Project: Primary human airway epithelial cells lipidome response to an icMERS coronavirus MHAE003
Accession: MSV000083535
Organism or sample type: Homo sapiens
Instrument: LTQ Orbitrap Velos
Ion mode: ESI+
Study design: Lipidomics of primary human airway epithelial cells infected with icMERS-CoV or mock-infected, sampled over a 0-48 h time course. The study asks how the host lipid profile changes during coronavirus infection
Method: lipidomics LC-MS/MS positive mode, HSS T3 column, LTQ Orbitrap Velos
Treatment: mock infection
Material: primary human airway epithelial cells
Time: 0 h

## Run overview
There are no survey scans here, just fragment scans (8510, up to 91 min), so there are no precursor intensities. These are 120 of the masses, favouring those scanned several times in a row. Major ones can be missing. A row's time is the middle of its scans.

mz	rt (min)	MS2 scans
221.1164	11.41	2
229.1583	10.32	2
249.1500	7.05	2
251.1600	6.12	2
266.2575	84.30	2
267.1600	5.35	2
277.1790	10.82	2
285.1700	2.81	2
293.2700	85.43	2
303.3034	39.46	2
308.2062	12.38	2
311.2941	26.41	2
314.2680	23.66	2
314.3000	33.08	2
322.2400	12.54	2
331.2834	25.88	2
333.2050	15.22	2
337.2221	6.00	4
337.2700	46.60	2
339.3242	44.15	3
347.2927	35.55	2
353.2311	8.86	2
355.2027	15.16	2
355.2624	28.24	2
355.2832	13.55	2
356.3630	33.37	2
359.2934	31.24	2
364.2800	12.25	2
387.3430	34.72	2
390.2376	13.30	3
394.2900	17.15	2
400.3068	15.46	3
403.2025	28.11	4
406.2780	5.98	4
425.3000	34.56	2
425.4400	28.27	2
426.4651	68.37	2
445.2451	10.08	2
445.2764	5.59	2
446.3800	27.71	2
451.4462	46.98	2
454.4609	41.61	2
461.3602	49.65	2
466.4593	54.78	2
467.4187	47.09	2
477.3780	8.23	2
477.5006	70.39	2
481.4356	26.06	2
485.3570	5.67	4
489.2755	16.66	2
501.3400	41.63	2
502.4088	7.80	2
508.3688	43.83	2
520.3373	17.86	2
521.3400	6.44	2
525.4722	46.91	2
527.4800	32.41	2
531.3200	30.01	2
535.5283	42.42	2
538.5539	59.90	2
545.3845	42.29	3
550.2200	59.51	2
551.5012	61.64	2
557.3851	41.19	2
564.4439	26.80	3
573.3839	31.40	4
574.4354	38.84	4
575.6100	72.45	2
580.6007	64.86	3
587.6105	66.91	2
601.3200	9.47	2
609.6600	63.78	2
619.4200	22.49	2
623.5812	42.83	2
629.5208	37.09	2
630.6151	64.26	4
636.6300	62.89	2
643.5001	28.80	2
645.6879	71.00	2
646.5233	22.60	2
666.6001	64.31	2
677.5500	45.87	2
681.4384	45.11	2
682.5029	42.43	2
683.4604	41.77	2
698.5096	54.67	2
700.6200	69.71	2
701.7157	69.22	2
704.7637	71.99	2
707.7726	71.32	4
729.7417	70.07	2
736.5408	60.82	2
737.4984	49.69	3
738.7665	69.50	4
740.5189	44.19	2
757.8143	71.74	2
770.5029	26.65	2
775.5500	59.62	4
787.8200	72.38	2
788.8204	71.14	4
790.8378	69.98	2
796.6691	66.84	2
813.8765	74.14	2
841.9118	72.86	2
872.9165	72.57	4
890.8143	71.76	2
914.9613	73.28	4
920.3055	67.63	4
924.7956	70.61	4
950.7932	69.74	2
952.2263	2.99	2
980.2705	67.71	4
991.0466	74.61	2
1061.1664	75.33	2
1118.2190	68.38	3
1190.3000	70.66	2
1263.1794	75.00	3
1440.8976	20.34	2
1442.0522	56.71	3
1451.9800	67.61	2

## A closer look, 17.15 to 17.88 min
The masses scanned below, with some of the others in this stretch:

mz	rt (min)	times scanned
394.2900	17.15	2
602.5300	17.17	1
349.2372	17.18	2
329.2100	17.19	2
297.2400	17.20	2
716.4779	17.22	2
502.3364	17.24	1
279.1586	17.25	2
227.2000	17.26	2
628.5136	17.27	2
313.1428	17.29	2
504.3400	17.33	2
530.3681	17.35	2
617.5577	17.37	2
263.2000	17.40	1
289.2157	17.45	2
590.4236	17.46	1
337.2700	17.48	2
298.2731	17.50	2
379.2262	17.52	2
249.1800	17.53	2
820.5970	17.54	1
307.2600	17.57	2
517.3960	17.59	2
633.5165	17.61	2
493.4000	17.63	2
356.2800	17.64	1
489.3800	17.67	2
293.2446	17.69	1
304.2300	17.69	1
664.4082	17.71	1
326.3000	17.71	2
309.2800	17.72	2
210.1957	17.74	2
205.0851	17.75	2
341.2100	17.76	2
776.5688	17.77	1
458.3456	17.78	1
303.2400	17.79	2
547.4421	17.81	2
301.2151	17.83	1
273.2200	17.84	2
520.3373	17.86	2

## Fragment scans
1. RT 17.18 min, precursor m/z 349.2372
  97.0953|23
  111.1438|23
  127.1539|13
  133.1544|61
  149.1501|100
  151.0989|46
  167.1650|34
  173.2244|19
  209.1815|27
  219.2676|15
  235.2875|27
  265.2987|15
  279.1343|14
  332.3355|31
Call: Best ion formula, uncertain: C21H33O4+. This scan alone may not settle the call. Much of the strong signal is not assigned to this ion.

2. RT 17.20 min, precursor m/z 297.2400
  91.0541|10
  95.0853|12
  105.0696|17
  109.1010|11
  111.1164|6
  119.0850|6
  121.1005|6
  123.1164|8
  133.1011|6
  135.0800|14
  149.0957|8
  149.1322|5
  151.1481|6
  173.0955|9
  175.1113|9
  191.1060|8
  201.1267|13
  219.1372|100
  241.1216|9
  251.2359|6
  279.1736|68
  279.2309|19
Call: Best ion formula, uncertain: C18H33O3+.

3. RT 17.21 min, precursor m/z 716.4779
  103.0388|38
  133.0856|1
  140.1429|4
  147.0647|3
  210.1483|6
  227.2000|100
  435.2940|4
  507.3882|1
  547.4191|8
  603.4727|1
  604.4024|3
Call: [M+NH4]+ of C34H66O14; a weak lead is CCCCCCCCCCCC(=O)OCCOCCOCCOCCOCCOCCOCCOCCOCCOCCOCC(=O)O or something close to it. Confidence 0.61. Class: Carboxylic acids and derivatives.
Fragment ions:
- m/z 103.0388 C4H7O3+
- m/z 210.1483 C12H20NO2+
- m/z 227.2000 C14H27O2+
- m/z 547.4191 C30H59O8+

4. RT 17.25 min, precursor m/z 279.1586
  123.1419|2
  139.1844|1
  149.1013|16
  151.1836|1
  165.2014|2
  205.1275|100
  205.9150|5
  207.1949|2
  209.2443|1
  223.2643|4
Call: Best ion formula, uncertain: C16H23O4+. Much of the strong signal is not assigned to this ion.

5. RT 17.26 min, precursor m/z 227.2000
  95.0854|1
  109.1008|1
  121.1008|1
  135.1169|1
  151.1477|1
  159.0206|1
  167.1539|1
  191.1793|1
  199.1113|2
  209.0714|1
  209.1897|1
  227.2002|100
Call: Likely formula C14H26O2 ([M+H]+, ion C14H27O2+). Confidence 0.91.
Fragment ions:
- m/z 95.0854 C7H11+
- m/z 109.1008 C8H13+
- m/z 121.1008 C9H13+
- m/z 151.1477 C11H19+ loss of C3H8O2
- m/z 191.1793 C14H23+ loss of 2 H2O
- m/z 209.1897 C14H25O+ loss of H2O
- m/z 227.2002 precursor

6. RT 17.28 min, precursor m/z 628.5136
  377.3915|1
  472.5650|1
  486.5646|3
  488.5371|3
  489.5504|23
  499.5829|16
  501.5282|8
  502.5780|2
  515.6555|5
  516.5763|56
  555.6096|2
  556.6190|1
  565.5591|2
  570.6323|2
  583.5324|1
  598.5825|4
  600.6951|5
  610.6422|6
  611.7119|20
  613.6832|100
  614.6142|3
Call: Reads as inorganic or metal-containing ion. Confidence 0.80.

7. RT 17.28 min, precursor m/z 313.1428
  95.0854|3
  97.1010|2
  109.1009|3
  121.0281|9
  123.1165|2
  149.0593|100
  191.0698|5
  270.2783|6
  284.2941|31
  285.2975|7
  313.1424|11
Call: Tentatively 1,3-bis(4-ethoxyphenyl)propane-1,3-dione, CCOc1ccc(C(=O)CC(=O)c2ccc(OCC)cc2)cc1 (C19H20O4, [M+H]+). Confidence 0.52.
Chance of each structure for C19H20O4 [M+H]+:
- 52% 1,3-bis(4-ethoxyphenyl)propane-1,3-dione, CCOc1ccc(C(=O)CC(=O)c2ccc(OCC)cc2)cc1
- 4% 3-(3,4-dimethoxyphenyl)-1-(4-ethoxyphenyl)prop-2-en-1-one, CCOc1ccc(C(=O)C=Cc2ccc(OC)c(OC)c2)cc1
- 44% none of these
Fragment ions:
- m/z 121.0281 C7H5O2+
- m/z 149.0593 C9H9O2+
- m/z 191.0698 C11H11O3+
- m/z 313.1424 precursor

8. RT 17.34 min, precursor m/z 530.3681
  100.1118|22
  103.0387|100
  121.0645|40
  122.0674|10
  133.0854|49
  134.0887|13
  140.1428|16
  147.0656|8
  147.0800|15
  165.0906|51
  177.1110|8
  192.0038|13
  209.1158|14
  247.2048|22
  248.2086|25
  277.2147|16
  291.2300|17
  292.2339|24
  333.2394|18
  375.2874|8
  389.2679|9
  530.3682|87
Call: Low-mass fragments fit 140.1428 C9H18N+, 103.0387 C4H7O3+, 100.1118 C6H14N+.

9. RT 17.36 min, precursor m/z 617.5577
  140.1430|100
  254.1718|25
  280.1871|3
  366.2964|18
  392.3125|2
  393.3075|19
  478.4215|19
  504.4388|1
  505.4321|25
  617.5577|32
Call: Reads as inorganic or metal-containing ion. This scan alone may not settle the call. Confidence 0.78.

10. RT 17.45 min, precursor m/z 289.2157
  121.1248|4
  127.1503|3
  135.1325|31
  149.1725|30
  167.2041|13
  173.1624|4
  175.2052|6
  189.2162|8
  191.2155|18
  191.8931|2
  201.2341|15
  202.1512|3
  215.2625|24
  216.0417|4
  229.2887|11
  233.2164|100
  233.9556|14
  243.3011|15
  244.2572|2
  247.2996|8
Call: Ion formula C19H29O2+; adduct and structure open. This scan alone may not settle the call. Much of the strong signal is not assigned to this ion.

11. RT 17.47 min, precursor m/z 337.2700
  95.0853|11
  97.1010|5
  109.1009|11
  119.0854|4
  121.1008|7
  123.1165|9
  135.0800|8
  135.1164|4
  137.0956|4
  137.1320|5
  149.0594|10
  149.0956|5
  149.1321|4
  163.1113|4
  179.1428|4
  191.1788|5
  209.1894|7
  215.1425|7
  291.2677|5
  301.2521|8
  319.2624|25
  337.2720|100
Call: Best ion formula, uncertain: C21H37O3+. Confidence 0.79.
Fragment ions:
- m/z 95.0853 C7H11+
- m/z 97.1010 C7H13+
- m/z 109.1009 C8H13+
- m/z 119.0854 C9H11+
- m/z 121.1008 C9H13+
- m/z 123.1165 C9H15+
- m/z 135.0800 C9H11O+
- m/z 135.1164 C10H15+
- m/z 137.0956 C9H13O+
- m/z 137.1320 C10H17+
- m/z 149.0594 C9H9O2+
- m/z 149.0956 C10H13O+
- m/z 149.1321 C11H17+
- m/z 163.1113 C11H15O+
- m/z 179.1428 C12H19O+
- m/z 191.1788 C14H23+
- m/z 209.1894 C14H25O+
- m/z 291.2677 C20H35O+ loss of CH2O2
- m/z 301.2521 C21H33O+ loss of 2 H2O
- m/z 319.2624 C21H35O2+ loss of H2O
- m/z 337.2720 precursor

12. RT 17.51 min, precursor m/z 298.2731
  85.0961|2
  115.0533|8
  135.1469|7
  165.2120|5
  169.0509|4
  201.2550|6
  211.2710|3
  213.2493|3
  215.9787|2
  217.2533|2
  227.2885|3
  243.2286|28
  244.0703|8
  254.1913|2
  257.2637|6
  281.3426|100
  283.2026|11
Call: Ion formula C18H36NO2+; adduct and structure open. Much of the strong signal is not assigned to this ion.

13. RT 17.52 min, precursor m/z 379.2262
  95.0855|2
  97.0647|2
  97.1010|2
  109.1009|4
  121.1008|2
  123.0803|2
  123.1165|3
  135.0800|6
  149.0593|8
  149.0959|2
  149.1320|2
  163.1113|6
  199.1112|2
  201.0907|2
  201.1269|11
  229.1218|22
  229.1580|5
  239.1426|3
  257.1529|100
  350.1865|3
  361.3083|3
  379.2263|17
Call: Ranked ion formulas (unconfirmed): C25H31O3+, score 0.57. Assuming C25H31O3+: assigned ions: 257.1529 C17H21O2+, 229.1580 C16H21O+, 229.1218 C15H17O2+, 201.1269 C14H17O+, 163.1113 C11H15O+, 149.0593 C9H9O2+, 135.0800 C9H11O+.

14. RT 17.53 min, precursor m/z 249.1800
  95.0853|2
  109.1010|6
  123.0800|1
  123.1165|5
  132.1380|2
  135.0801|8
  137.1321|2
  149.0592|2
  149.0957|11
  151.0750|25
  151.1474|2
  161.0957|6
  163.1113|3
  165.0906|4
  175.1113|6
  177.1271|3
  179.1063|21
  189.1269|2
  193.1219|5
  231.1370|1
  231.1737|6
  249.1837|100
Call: Low-mass fragments fit 151.1474 C11H19+, 132.1380 C7H18NO+.

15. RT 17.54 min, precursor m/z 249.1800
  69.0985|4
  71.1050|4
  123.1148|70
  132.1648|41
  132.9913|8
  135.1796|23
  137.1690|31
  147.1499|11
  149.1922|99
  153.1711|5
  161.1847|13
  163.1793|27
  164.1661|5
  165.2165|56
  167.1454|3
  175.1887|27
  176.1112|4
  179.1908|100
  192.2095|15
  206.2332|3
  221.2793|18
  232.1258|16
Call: Mass differences fit C3H2O3 to 163.1793. Low-mass fragments fit 147.1499 C7H19N2O+.

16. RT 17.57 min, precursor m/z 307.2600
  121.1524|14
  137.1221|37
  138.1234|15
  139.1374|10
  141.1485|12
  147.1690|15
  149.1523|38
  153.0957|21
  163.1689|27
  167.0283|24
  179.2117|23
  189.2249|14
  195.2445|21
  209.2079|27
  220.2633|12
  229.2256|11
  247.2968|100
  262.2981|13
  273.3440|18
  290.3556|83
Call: Ion formula C20H35O2+; adduct and structure open. This scan alone may not settle the call. Much of the strong signal is not assigned to this ion.

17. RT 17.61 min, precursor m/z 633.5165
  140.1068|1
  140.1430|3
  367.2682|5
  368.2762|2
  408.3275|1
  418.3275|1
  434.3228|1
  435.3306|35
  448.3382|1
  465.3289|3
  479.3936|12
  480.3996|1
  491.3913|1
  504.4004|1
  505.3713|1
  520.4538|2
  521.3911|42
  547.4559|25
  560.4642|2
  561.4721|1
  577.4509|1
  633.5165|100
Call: Reads as inorganic or metal-containing ion. This scan alone may not settle the call. Confidence 0.78.

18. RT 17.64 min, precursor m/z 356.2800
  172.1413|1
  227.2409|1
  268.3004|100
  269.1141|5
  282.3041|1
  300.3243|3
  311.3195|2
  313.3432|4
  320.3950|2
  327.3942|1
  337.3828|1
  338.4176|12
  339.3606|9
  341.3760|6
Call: Ranked ion formulas (unconfirmed): C20H38NO4+, score 0.12.

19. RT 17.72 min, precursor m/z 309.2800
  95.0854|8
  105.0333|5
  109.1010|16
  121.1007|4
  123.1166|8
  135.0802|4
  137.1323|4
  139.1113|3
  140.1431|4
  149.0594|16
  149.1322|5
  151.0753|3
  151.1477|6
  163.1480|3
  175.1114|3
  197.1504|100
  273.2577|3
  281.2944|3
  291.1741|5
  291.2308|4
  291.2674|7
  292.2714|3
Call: Low-mass fragments fit 151.1477 C11H19+, 123.1166 C9H15+, 109.1010 C8H13+, 95.0854 C7H11+.

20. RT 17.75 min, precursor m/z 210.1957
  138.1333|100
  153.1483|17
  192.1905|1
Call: Ion formula C12H24N3+; adduct and structure open. This scan alone may not settle the call. Much of the strong signal is not assigned to this ion.

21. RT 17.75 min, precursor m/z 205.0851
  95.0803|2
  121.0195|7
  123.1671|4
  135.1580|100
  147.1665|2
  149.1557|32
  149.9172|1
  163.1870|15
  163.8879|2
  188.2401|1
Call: Ion formula C12H13O3+; adduct and structure open. This scan alone may not settle the call. Much of the strong signal is not assigned to this ion.

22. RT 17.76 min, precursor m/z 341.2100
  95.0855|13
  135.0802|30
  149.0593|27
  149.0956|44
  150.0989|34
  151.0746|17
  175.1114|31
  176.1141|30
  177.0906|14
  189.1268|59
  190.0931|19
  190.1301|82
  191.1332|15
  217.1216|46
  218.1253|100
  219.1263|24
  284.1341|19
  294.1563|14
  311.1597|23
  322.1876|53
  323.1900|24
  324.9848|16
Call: Low-mass fragments fit 95.0855 C7H11+.

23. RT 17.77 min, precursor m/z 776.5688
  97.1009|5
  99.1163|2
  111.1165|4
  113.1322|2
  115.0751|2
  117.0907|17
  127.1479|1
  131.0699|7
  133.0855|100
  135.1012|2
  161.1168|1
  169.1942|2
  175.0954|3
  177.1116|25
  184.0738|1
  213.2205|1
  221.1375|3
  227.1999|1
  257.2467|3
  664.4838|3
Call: [M+NH4]+ of C38H78O14; a weak lead is CCCCCCCCCCCCOCCOCCOCCOCCOCCOCCOCCOCCOCCOCCOCCOCCOCCO or something close to it. Confidence 0.57. Class: Organooxygen compounds.
Fragment ions:
- m/z 97.1009 C7H13+
- m/z 111.1165 C8H15+
- m/z 117.0907 C6H13O2+
- m/z 131.0699 C6H11O3+
- m/z 133.0855 C6H13O3+
- m/z 177.1116 C8H17O4+

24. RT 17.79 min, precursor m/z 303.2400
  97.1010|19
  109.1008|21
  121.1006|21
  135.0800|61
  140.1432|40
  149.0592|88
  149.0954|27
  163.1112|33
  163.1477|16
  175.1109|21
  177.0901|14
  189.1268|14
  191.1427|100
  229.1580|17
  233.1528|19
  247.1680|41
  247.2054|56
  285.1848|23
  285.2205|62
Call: Low-mass fragments fit 163.1477 C12H19+, 140.1432 C9H18N+, 121.1006 C9H13+, 109.1008 C8H13+, 97.1010 C7H13+.

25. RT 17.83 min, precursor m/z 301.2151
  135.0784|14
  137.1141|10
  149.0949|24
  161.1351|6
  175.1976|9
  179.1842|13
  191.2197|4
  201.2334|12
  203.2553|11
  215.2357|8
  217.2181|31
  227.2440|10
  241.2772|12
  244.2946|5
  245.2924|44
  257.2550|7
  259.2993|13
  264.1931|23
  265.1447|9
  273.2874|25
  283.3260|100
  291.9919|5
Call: Best ion formula, uncertain: C20H29O2+. Much of the strong signal is not assigned to this ion.

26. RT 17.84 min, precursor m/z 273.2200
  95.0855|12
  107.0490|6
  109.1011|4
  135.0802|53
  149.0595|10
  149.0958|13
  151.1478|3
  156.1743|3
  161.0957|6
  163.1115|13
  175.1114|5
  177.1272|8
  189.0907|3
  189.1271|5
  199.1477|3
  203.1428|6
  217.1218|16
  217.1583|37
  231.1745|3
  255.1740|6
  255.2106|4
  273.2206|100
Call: Likely formula C19H28O ([M+H]+, ion C19H29O+). Confidence 0.82. Class: Prenol lipids.
Fragment ions:
- m/z 95.0855 C7H11+
- m/z 107.0490 C7H7O+
- m/z 109.1011 C8H13+
- m/z 135.0802 C9H11O+
- m/z 149.0958 C10H13O+
- m/z 151.1478 C11H19+
- m/z 161.0957 C11H13O+
- m/z 163.1115 C11H15O+
- m/z 175.1114 C12H15O+ loss of C7H14
- m/z 177.1272 C12H17O+ loss of C7H12
- m/z 189.1271 C13H17O+ loss of C6H12
- m/z 199.1477 C15H19+ loss of C4H10O
- m/z 203.1428 C14H19O+ loss of C5H10
- m/z 217.1583 C15H21O+ loss of C4H8
- m/z 231.1745 C16H23O+ loss of C3H6
- m/z 255.2106 C19H27+ loss of H2O
- m/z 273.2206 precursor

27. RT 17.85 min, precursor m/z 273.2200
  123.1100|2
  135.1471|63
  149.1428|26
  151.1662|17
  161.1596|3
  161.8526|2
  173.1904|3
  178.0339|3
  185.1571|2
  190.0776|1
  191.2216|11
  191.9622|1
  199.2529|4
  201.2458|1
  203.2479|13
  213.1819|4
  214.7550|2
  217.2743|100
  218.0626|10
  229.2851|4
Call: Ion formula C19H29O+; adduct and structure open. This scan alone may not settle the call. Much of the strong signal is not assigned to this ion.

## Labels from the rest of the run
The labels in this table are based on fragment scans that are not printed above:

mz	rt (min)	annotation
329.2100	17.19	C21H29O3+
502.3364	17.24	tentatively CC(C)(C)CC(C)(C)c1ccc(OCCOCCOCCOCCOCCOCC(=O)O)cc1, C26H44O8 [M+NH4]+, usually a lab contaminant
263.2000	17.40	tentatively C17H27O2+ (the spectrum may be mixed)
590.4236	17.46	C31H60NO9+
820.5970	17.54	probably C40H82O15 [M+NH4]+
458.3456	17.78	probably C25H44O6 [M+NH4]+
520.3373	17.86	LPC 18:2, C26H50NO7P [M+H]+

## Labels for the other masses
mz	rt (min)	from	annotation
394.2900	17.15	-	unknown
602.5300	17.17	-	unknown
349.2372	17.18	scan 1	tentatively C21H33O4+ (the spectrum may be mixed)
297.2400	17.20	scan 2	tentatively C18H33O3+
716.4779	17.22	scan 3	tentatively CCCCCCCCCCCC(=O)OCCOCCOCCOCCOCCOCCOCCOCCOCCOCCOCC(=O)O or an isomer, C34H66O14 [M+NH4]+, usually a lab contaminant
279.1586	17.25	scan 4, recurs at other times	tentatively C16H23O4+ (the spectrum may be mixed) (perhaps background, or a peak's tail)
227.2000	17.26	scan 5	probably C14H26O2 [M+H]+
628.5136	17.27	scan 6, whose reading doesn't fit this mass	unknown
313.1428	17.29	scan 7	tentatively 1,3-bis(4-ethoxyphenyl)propane-1,3-dione, C19H20O4 [M+H]+
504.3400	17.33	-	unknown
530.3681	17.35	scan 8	unknown
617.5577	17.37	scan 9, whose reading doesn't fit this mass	unknown
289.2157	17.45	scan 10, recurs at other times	probably C19H29O2+ (the spectrum may be mixed) (perhaps background, or a peak's tail)
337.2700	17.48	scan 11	tentatively C21H37O3+
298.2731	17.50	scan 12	probably C18H36NO2+ (the spectrum may be mixed)
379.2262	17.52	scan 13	unknown
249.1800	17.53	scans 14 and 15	unknown
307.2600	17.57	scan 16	probably C20H35O2+ (the spectrum may be mixed)
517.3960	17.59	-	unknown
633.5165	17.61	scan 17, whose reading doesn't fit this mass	unknown
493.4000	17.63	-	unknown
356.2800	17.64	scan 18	unknown
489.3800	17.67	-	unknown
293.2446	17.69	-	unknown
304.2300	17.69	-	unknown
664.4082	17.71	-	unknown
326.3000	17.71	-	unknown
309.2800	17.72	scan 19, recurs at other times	unknown (perhaps background, or a peak's tail)
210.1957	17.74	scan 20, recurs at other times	probably C12H24N3+ (the spectrum may be mixed) (perhaps background, or a peak's tail)
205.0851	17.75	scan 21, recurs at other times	probably C12H13O3+ (the spectrum may be mixed) (perhaps background, or a peak's tail)
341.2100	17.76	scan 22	unknown
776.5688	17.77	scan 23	tentatively CCCCCCCCCCCCOCCOCCOCCOCCOCCOCCOCCOCCOCCOCCOCCOCCOCCO or an isomer, C38H78O14 [M+NH4]+, usually a lab contaminant
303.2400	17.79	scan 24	unknown
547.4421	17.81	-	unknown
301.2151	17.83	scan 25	tentatively C20H29O2+ (the spectrum may be mixed)
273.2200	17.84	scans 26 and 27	probably C19H28O [M+H]+